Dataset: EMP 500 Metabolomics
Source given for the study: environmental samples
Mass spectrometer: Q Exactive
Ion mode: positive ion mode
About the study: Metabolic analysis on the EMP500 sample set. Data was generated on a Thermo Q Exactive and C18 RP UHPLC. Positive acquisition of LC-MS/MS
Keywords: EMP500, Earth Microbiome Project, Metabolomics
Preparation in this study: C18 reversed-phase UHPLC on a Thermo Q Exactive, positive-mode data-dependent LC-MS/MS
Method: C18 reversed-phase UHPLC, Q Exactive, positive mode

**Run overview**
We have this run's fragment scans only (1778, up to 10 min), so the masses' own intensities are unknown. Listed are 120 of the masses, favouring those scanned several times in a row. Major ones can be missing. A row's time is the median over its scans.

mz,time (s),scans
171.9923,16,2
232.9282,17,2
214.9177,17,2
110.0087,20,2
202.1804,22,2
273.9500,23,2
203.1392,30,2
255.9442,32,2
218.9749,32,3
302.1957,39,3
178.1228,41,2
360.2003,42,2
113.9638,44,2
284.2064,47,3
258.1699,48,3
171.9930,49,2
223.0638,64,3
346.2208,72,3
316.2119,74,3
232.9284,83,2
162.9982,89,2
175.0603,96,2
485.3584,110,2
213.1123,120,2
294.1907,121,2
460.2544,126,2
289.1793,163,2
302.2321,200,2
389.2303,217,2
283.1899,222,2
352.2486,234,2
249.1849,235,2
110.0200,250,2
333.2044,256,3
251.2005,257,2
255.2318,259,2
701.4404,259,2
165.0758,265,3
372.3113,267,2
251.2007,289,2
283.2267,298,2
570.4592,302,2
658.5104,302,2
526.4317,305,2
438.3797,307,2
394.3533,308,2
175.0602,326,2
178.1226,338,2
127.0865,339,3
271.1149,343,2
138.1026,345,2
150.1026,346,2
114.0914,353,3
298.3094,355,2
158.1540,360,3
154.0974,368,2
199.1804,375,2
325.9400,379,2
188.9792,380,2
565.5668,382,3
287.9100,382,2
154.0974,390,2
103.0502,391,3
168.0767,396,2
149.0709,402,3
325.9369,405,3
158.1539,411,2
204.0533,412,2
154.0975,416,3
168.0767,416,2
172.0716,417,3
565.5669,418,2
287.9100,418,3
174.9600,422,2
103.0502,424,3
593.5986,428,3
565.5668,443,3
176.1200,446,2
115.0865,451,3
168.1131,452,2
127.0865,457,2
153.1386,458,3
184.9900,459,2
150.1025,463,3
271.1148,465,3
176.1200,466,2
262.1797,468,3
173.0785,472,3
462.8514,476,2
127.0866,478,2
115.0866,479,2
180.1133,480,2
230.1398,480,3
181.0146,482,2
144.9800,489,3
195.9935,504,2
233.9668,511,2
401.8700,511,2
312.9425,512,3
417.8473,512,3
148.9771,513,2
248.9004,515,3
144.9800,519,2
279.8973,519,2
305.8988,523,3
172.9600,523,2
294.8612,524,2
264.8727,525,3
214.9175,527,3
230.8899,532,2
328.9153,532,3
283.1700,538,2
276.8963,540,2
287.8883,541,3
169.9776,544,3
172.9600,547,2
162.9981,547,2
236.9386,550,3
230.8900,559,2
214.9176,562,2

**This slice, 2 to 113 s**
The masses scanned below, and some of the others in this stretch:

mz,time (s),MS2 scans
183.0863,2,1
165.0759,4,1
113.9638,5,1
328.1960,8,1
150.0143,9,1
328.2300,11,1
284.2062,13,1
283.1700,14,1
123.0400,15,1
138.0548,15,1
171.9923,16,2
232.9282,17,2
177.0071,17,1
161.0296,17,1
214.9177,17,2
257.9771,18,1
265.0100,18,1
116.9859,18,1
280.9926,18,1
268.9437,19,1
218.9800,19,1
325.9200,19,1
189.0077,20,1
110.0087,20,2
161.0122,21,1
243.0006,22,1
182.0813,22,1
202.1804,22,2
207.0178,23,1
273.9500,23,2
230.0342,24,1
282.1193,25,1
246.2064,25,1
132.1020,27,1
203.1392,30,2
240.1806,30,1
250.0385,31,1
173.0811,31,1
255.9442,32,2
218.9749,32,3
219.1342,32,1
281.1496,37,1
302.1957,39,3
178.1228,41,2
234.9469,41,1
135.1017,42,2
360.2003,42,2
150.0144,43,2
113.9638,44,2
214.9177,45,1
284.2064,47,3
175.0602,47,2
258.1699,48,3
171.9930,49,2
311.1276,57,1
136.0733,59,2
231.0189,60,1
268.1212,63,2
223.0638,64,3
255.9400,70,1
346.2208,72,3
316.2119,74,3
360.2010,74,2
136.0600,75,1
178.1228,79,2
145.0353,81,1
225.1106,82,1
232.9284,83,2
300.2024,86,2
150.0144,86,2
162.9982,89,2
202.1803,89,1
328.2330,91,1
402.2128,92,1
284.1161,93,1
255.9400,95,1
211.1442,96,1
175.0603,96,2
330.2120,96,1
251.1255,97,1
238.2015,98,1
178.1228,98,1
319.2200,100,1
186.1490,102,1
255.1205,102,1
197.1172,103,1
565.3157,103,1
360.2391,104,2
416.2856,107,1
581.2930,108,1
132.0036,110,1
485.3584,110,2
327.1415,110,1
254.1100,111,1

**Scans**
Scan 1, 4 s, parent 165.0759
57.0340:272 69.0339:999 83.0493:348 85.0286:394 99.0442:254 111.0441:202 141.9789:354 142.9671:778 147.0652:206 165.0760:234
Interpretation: The ion is C6H13O5+. (p = 1.00). Class: Organooxygen compounds.
Fragment ions: 57.0340 = C3H5O+; 69.0339 = C4H5O+; 83.0493 = C5H7O+; 85.0286 = C4H5O2+; 99.0442 = C5H7O2+; 111.0441 = C6H7O2+ loss of 3 H2O; 147.0652 = C6H11O4+ loss of H2O; 165.0760 = C6H13O5+ precursor

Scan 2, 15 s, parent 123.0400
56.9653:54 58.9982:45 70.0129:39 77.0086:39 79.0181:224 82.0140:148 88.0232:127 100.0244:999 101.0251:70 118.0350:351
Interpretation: Likely magnesium adduct ion: MgC4H7N2O+. (p = 0.87)

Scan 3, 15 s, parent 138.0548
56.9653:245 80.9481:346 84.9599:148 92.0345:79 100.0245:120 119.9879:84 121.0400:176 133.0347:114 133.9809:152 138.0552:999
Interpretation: Tentative composition C7H8NO2+.

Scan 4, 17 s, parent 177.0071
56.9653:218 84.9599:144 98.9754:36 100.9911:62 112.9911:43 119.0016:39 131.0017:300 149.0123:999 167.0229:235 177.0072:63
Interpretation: Likely calcium adduct ion: CaC4H9O5+. (p = 0.97)

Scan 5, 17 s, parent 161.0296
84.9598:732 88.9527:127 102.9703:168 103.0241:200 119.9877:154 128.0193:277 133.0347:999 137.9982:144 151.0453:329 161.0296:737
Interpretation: Likely magnesium adduct ion: MgC4H9O5+. A better scan would help confirm this. (p = 0.92)

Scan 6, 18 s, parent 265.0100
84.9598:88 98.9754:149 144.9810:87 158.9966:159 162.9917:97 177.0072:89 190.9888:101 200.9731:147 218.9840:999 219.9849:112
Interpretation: Likely inorganic or metal-containing ion. (p = 0.80)

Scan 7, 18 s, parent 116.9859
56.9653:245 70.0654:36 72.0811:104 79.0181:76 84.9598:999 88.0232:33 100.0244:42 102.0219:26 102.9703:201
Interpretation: Likely inorganic or metal-containing ion. (p = 0.80)

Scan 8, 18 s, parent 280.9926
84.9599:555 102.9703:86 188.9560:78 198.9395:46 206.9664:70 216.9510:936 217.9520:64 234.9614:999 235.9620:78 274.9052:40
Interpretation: Likely inorganic or metal-containing ion. (p = 0.80)

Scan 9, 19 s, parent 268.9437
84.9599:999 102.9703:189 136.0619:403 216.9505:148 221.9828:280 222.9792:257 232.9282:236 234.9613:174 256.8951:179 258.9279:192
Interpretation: Likely inorganic or metal-containing ion. (p = 0.80)

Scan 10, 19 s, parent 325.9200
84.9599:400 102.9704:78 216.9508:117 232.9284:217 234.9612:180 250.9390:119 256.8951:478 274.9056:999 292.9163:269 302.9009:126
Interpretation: Likely inorganic or metal-containing ion. (p = 0.80)

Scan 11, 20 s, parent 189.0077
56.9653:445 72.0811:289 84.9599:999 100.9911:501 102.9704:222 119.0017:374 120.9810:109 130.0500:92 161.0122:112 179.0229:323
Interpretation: Likely calcium adduct ion: CaC5H9O5+. (p = 0.66)

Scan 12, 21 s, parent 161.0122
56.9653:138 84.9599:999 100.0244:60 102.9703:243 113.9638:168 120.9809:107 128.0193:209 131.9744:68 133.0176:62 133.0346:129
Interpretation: Likely inorganic or metal-containing ion. (p = 0.80)

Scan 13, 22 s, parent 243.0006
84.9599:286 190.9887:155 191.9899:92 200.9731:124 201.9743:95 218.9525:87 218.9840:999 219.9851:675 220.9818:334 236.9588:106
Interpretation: Likely inorganic or metal-containing ion. (p = 0.80)

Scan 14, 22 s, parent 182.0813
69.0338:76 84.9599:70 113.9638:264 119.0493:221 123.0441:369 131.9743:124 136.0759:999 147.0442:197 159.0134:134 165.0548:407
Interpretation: Formula C9H11NO3, ion [M+H]+. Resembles Tyrosine (NC(Cc1ccc(O)cc1)C(=O)O) but not peak for peak; possibly an isomer. Compound class: Organic acids and derivatives / Carboxylic acids and derivatives.
Fragment ions: 119.0493 = C8H7O+ loss of CH5NO2; 123.0441 = C7H7O2+ loss of C2H5NO; 136.0759 = C8H10NO+ loss of CH2O2; 147.0442 = C9H7O2+ loss of H2O + NH3; 165.0548 = C9H9O3+ loss of NH3

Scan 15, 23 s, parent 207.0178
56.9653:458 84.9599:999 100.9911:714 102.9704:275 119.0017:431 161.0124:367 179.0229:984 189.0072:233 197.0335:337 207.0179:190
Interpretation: Likely calcium adduct ion: CaC5H11O6+. (p = 0.72)

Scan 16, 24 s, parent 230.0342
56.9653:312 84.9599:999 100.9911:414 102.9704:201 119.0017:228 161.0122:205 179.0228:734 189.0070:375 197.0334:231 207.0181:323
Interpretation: Likely calcium adduct ion: CaC7H12NO5+. (p = 0.87)

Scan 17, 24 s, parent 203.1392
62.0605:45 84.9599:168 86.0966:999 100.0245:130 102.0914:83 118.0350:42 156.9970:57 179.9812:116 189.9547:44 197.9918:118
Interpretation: C9H19N2O3+; most likely C9H18N2O3 as [M+H]+. No structure assigned. (p = 0.90). Class: Carboxylic acids and derivatives.
Structure candidates for C9H18N2O3 [M+H]+, most likely first: Ala-Ile, CCC(C)C(NC(=O)C(C)N)C(=O)O, p=8%; Ala-Leu, CC(C)CC(NC(=O)C(C)N)C(=O)O, p=5%; not listed, p=87%
Fragment ions: 62.0605 = C2H8NO+; 86.0966 = C5H12N+; 102.0914 = C5H12NO+

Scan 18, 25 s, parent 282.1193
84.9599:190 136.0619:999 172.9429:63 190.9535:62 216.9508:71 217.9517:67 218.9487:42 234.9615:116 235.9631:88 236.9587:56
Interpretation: The ion is C11H16N5O4+. (p = 0.93).
Fragment ions: 136.0619 = C5H6N5+

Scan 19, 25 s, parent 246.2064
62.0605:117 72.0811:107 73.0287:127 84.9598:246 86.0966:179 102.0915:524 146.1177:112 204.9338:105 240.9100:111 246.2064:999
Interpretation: Tentative composition C13H28NO3+. (p = 0.82).
Fragment ions: 62.0605 = C2H8NO+; 72.0811 = C4H10N+; 73.0287 = C3H5O2+; 86.0966 = C5H12N+; 102.0915 = C5H12NO+; 146.1177 = C7H16NO2+; 246.2064 = C13H28NO3+ precursor

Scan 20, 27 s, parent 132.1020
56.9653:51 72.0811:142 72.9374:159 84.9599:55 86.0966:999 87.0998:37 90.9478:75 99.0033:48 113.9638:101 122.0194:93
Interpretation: C6H14NO2+; most likely C6H13NO2 as [M+H]+. No structure assigned. (p = 0.97). Class: Carboxylic acids and derivatives.
Structure candidates for C6H13NO2 [M+H]+, most likely first: Leucine, CC(C)CC(N)C(=O)O, p=17%; Isoleucine, CCC(C)C(N)C(=O)O, p=12%; Norleucine, CCCCC(N)C(=O)O, p=5%; not listed, p=66%
Fragment ions: 72.0811 = C4H10N+ loss of C2H4O2; 86.0966 = C5H12N+ loss of CH2O2

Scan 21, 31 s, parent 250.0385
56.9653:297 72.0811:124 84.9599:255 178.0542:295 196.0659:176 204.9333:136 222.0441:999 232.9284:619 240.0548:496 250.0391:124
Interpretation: Mass differences fit CO to 222.0441. By mass alone: 72.0811 C4H10N+. Formula: undetermined. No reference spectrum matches.

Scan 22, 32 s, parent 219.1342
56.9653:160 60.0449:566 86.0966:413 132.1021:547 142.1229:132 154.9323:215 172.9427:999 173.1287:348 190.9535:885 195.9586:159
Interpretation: The ion is C9H19N2O4+. Much of the strong signal is not assigned to this ion.

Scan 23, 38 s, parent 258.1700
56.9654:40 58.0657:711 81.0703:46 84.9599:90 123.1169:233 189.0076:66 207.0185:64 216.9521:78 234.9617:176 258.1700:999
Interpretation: C13H24NO4+; most likely C13H23NO4 as [M+H]+. No structure assigned. A better scan would help confirm this. (p = 0.84).
Structure candidates for C13H23NO4 [M+H]+, most likely first: 4-oxo-4-(2,2,6,6-tetramethylpiperidin-4-yl)oxybutanoic acid, CC1(C)CC(OC(=O)CCC(=O)O)CC(C)(C)N1, p=30%; COC(=O)CC(=O)OC1CC(C)(C)NC(C)(C)C1, p=15%; not listed, p=55%
Fragment ions: 58.0657 = C3H8N+; 81.0703 = C6H9+; 123.1169 = C9H15+; 258.1700 = C13H24NO4+ precursor

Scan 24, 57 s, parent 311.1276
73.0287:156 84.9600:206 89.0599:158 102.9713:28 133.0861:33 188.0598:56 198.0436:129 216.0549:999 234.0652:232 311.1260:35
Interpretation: By mass alone: 89.0599 C4H9O2+, 73.0287 C3H5O2+. Formula: undetermined. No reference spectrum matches.

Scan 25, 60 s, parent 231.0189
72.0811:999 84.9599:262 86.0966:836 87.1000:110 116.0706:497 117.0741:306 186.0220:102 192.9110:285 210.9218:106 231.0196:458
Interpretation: Mass differences fit C6H10O4 to 84.9599. Formula: undetermined. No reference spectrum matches.

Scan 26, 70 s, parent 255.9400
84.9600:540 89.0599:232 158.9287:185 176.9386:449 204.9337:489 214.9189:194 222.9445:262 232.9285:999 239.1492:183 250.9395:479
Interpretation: Likely inorganic or metal-containing ion. (p = 0.80)

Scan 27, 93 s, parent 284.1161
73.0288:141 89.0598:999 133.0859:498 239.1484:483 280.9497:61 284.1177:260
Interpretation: By mass alone: 89.0598 C4H9O2+, 73.0288 C3H5O2+. Formula: undetermined. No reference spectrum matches.

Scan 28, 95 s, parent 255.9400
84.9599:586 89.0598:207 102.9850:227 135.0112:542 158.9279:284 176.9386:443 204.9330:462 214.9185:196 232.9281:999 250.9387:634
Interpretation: Likely inorganic or metal-containing ion. (p = 0.80)

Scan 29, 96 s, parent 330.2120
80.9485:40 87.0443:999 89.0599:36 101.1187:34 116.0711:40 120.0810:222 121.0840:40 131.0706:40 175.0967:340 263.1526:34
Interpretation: Tentative composition C13H32NO8+. This ion alone may not settle the call. (p = 0.84).
Fragment ions: 87.0443 = C4H7O2+; 116.0711 = C5H10NO2+; 120.0810 = C8H10N+; 175.0967 = C8H15O4+

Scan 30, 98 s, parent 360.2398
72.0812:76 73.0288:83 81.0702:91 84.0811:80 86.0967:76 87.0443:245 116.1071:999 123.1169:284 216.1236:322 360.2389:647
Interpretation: C18H34NO6+; most likely C18H33NO6 as [M+H]+. No structure assigned. A better scan would help confirm this. (p = 0.73).
Fragment ions: 72.0812 = C4H10N+; 73.0288 = C3H5O2+; 81.0702 = C6H9+; 84.0811 = C5H10N+; 86.0967 = C5H12N+; 87.0443 = C4H7O2+; 116.1071 = C6H14NO+; 123.1169 = C9H15+; 216.1236 = C10H18NO4+; 360.2389 = C18H34NO6+ precursor

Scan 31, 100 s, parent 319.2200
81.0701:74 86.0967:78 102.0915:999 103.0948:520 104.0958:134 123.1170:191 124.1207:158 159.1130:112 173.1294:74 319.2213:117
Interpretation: By mass alone: 123.1170 C9H15+, 102.0915 C5H12NO+, 86.0967 C5H12N+, 81.0701 C6H9+. Formula: undetermined. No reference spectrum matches.

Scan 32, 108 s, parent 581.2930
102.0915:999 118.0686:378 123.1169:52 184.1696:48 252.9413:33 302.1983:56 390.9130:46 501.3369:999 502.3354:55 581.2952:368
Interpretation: Mass differences fit SO3 to 501.3369. By mass alone: 123.1169 C9H15+, 102.0915 C5H12NO+. Formula candidates: C26H49N2O8S2+ 0.11. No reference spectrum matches.

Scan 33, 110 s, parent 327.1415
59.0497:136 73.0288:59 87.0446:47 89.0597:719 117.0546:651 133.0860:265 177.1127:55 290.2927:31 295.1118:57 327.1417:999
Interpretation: Tentative composition C14H24NaO7+. This ion alone may not settle the call. (p = 0.85).
Fragment ions: 59.0497 = C3H7O+; 73.0288 = C3H5O2+; 87.0446 = C4H7O2+; 89.0597 = C4H9O2+; 117.0546 = C5H9O3+; 133.0860 = C6H13O3+; 177.1127 = C8H17O4+; 327.1417 = C14H24NaO7+ precursor

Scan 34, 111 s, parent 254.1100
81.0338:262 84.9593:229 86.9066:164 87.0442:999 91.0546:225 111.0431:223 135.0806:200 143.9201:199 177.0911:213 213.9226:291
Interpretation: By mass alone: 87.0442 C4H7O2+, 81.0338 C5H5O+. Formula: undetermined. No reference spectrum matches.

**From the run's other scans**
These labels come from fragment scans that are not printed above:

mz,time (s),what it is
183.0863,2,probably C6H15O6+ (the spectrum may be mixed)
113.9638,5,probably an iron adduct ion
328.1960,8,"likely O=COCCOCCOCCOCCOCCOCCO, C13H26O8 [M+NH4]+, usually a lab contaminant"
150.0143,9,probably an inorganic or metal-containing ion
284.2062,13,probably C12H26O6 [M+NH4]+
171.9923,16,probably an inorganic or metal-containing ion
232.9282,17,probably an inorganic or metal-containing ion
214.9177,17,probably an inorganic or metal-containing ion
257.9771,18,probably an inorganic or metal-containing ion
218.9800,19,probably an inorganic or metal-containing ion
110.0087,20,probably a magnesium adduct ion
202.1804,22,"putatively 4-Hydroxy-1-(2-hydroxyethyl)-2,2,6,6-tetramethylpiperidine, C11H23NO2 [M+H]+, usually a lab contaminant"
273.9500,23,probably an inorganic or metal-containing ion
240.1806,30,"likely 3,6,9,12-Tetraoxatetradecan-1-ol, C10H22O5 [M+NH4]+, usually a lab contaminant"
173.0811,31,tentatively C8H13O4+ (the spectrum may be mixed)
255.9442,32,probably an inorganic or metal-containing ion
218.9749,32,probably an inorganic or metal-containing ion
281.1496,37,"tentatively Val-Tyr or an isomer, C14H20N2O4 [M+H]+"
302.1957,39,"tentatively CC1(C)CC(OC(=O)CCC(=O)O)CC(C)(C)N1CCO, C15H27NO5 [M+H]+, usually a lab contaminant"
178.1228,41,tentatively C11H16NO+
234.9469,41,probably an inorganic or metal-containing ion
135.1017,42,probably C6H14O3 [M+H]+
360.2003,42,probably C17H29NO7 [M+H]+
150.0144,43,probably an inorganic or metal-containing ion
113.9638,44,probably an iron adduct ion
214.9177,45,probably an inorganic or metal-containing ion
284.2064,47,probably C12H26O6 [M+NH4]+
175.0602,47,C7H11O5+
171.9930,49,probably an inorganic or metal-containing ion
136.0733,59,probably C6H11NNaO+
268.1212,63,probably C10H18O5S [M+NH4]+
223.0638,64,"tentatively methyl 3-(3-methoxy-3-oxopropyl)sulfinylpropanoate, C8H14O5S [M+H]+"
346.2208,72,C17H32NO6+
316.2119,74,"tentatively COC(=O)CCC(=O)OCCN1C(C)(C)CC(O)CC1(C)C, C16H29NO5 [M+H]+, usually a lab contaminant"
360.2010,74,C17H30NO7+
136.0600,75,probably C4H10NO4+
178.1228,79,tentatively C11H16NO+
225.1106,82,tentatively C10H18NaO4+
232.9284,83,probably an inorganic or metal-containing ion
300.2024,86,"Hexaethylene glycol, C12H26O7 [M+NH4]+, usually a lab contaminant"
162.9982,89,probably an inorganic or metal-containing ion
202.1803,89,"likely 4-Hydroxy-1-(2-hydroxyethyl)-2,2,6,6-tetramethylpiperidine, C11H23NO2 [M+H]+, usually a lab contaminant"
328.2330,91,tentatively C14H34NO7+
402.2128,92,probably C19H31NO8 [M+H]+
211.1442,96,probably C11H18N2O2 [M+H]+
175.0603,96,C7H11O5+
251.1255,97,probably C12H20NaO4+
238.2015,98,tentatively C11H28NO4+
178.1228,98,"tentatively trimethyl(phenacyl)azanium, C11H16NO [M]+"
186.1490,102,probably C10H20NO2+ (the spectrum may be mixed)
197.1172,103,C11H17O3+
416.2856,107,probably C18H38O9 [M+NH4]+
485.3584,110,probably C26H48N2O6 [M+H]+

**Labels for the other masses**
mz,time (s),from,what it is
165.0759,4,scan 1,C6H13O5+
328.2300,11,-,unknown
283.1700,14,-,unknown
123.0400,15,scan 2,probably a magnesium adduct ion
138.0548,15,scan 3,tentatively C7H8NO2+
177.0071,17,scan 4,probably a calcium adduct ion
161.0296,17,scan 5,probably a magnesium adduct ion
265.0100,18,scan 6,probably an inorganic or metal-containing ion
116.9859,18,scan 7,probably an inorganic or metal-containing ion
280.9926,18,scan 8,probably an inorganic or metal-containing ion
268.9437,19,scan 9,probably an inorganic or metal-containing ion
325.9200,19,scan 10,probably an inorganic or metal-containing ion
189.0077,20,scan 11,probably a calcium adduct ion
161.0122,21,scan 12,probably an inorganic or metal-containing ion
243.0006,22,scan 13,probably an inorganic or metal-containing ion
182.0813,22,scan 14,"tentatively Tyrosine or an isomer, C9H11NO3 [M+H]+"
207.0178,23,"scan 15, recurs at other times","probably a calcium adduct ion (perhaps background, or a peak's tail)"
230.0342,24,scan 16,probably a calcium adduct ion
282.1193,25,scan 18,C11H16N5O4+
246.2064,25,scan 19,tentatively C13H28NO3+
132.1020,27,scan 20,probably C6H13NO2 [M+H]+
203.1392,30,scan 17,probably C9H18N2O3 [M+H]+
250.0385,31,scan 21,unknown
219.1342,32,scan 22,probably C9H19N2O4+ (the spectrum may be mixed)
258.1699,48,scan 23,probably C13H23NO4 [M+H]+
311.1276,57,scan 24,unknown
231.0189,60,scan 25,unknown
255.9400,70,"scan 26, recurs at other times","probably an inorganic or metal-containing ion (perhaps background, or a peak's tail)"
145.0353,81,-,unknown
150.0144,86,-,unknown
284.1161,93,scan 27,unknown
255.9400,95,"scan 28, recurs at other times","probably an inorganic or metal-containing ion (perhaps background, or a peak's tail)"
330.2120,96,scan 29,tentatively C13H32NO8+
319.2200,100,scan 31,unknown
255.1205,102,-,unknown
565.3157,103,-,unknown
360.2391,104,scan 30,probably C18H33NO6 [M+H]+
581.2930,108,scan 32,unknown
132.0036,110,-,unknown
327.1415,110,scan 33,tentatively C14H24NaO7+
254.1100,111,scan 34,unknown